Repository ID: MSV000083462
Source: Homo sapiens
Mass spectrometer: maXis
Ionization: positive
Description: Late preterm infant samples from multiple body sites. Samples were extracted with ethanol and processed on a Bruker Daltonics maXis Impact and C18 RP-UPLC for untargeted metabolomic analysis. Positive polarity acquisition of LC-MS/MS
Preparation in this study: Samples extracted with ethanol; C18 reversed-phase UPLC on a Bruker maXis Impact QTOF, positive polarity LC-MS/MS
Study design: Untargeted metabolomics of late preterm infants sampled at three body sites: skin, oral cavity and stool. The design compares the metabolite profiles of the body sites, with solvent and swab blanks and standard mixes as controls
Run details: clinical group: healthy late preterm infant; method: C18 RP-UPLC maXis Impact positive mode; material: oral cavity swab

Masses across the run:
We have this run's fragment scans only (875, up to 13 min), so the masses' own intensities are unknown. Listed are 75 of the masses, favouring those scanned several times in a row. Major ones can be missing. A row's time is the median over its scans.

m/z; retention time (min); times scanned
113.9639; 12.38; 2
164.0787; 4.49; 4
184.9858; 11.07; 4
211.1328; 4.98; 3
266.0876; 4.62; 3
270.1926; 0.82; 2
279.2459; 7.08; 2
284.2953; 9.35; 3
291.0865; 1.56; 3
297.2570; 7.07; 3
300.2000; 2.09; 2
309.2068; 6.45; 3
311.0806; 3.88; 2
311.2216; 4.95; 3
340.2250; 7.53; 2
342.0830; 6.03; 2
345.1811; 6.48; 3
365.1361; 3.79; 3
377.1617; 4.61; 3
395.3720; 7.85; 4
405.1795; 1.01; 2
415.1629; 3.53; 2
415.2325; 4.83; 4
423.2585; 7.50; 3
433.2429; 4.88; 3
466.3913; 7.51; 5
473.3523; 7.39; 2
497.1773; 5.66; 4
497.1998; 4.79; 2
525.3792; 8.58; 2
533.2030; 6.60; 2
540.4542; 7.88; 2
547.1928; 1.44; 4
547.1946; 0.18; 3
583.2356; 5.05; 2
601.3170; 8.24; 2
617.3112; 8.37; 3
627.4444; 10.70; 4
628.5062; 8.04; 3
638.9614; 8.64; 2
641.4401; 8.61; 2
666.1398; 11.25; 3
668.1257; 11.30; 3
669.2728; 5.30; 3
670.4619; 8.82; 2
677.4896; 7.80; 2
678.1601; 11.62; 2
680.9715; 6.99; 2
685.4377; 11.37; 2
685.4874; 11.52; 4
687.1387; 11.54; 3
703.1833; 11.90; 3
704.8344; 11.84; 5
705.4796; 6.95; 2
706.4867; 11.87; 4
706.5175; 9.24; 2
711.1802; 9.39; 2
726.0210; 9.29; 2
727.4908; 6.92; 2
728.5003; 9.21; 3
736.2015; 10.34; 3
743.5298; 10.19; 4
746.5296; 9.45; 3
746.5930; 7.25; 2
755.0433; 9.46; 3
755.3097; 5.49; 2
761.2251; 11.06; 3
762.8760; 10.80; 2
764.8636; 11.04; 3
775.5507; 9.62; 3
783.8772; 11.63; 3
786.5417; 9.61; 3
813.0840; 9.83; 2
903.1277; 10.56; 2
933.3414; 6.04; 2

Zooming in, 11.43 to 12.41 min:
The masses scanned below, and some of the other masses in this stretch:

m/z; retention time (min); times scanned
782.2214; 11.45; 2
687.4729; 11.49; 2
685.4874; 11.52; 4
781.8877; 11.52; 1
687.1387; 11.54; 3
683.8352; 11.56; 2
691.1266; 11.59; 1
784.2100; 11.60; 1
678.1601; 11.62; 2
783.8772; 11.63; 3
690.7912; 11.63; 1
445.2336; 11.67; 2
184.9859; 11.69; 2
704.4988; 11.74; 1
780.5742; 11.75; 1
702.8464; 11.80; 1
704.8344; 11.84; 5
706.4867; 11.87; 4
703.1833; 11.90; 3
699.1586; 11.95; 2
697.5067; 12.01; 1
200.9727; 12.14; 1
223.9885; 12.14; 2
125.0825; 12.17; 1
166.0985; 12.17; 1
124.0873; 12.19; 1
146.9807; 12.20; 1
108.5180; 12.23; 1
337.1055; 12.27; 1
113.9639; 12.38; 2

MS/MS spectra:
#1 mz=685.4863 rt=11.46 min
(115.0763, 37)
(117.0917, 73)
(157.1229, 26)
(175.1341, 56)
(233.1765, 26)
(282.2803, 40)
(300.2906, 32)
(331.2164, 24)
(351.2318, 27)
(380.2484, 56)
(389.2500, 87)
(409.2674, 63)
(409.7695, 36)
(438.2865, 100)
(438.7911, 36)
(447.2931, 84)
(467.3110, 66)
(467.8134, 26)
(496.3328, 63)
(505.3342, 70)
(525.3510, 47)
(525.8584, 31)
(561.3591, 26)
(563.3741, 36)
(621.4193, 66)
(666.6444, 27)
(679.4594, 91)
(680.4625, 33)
Fragments with one fitting formula: 157.1229 C9H17O2+, 117.0917 C6H13O2+, 115.0763 C6H11O2+. Formula: undetermined. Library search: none.

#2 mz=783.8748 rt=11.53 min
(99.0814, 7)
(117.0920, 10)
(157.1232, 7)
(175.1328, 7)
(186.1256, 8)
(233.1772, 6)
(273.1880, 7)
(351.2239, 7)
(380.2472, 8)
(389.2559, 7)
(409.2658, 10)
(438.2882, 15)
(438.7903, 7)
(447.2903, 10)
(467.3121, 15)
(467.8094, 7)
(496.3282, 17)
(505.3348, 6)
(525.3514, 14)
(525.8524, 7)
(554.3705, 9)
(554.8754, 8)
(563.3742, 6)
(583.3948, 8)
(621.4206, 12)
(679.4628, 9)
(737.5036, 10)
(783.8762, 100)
Fragments with one fitting formula: 157.1232 C9H17O2+, 117.0920 C6H13O2+, 99.0814 C6H11O+. Formula: undetermined. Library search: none.

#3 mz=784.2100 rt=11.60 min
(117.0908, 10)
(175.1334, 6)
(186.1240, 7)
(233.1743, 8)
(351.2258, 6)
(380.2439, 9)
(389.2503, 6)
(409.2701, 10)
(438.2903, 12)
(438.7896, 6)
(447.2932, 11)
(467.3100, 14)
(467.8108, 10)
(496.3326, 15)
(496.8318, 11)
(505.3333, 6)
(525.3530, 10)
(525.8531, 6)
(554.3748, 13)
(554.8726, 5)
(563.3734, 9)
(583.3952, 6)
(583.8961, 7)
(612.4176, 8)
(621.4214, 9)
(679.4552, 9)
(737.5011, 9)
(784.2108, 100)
Formula: undetermined. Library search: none.

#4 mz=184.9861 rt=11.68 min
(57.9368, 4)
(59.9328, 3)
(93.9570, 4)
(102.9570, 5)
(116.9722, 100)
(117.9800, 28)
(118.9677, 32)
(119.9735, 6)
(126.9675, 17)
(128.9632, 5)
Reads as inorganic or metal-containing ion.

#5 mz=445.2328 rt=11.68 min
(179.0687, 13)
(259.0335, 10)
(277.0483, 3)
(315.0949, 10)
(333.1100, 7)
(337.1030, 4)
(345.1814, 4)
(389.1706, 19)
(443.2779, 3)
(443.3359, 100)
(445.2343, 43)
Tentative composition C20H39NaO7P+. Much of the strong signal is not assigned to this ion.

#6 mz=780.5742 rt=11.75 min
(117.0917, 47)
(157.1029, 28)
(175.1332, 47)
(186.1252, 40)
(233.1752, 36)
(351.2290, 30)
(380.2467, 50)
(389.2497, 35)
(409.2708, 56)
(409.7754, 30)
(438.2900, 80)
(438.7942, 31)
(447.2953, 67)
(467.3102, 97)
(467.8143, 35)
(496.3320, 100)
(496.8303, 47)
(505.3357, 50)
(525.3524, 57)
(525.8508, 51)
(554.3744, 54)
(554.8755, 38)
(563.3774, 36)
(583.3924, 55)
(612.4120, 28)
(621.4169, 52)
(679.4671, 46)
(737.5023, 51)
Fragments with one fitting formula: 117.0917 C6H13O2+. Formula: undetermined. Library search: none.

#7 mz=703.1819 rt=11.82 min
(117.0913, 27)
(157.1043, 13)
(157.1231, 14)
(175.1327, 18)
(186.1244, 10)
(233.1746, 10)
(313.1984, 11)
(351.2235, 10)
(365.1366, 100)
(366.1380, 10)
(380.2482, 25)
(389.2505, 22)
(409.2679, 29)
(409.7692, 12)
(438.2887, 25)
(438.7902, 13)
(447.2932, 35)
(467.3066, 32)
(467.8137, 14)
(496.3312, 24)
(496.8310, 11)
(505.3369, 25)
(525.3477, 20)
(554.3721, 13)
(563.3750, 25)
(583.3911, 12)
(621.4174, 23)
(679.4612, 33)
Fragments with one fitting formula: 157.1231 C9H17O2+. Formula: undetermined. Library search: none.

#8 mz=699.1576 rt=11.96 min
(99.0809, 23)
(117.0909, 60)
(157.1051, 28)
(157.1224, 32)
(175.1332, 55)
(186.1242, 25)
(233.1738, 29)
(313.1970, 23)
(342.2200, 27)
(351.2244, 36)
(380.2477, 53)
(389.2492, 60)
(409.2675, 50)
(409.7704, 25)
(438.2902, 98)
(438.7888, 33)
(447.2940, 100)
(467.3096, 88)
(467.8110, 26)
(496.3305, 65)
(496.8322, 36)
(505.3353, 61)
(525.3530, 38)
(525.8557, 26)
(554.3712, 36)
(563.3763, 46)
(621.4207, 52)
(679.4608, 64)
Fragments with one fitting formula: 99.0809 C6H11O+. Formula: undetermined. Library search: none.

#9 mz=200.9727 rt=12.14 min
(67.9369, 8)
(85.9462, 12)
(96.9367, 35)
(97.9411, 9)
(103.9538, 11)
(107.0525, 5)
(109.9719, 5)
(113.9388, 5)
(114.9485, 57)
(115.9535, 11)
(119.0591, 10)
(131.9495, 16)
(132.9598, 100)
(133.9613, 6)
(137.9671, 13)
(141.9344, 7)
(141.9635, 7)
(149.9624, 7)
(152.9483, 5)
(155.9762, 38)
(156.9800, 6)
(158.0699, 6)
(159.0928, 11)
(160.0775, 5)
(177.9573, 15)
Reads as inorganic or metal-containing ion.

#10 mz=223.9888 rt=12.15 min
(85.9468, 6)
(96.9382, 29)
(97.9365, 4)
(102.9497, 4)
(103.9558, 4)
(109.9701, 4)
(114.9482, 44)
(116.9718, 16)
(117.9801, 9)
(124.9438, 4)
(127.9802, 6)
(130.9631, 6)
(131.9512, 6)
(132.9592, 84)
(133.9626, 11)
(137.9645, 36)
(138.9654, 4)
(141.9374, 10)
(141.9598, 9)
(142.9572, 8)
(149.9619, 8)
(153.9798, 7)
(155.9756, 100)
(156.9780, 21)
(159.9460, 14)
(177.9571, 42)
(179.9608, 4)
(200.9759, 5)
Reads as inorganic or metal-containing ion.

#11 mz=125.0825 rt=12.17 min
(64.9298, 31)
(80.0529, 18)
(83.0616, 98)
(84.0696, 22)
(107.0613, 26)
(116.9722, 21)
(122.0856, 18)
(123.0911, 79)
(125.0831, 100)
Tentative composition C5H9N4+. May be an in-source fragment.

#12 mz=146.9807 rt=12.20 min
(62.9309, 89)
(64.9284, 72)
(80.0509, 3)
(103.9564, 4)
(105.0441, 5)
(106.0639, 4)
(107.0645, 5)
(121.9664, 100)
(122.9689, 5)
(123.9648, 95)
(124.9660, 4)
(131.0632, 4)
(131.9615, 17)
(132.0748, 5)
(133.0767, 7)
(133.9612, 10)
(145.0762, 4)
Reads as inorganic or metal-containing ion.

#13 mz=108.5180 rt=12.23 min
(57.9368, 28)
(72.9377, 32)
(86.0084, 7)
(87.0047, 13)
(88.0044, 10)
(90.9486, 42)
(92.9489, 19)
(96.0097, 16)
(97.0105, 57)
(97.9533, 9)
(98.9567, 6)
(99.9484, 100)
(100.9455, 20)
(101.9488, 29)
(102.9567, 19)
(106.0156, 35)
Reads as inorganic or metal-containing ion. A better scan would help confirm this.

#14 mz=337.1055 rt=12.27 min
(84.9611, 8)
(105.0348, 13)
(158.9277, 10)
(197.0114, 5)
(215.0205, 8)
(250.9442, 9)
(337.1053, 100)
Tentative composition C18H18NaO5+. A better scan would help confirm this.

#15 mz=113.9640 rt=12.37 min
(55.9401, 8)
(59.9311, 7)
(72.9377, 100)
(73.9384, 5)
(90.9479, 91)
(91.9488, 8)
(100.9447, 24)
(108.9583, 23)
Reads as inorganic or metal-containing ion.

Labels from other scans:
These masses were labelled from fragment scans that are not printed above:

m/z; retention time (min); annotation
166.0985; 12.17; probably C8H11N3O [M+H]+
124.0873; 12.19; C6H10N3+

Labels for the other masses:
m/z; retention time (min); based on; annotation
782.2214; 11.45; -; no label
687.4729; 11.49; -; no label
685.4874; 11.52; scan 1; no label
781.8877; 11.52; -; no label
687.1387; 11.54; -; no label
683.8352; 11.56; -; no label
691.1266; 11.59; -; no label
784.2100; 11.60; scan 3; no label
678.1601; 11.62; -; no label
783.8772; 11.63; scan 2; no label
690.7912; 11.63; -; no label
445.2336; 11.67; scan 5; tentatively C20H39NaO7P+ (the spectrum may be mixed)
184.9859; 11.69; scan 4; probably an inorganic or metal-containing ion
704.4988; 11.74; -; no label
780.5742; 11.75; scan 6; no label
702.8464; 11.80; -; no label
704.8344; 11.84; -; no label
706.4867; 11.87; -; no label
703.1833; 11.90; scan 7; no label
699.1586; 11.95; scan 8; no label
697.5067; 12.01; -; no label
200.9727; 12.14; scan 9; probably an inorganic or metal-containing ion
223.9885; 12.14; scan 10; probably an inorganic or metal-containing ion
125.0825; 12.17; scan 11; tentatively C5H9N4+
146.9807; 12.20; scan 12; probably an inorganic or metal-containing ion
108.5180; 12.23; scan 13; probably an inorganic or metal-containing ion
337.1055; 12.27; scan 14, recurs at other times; tentatively C18H18NaO5+ (perhaps background, or a peak's tail)
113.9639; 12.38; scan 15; probably an inorganic or metal-containing ion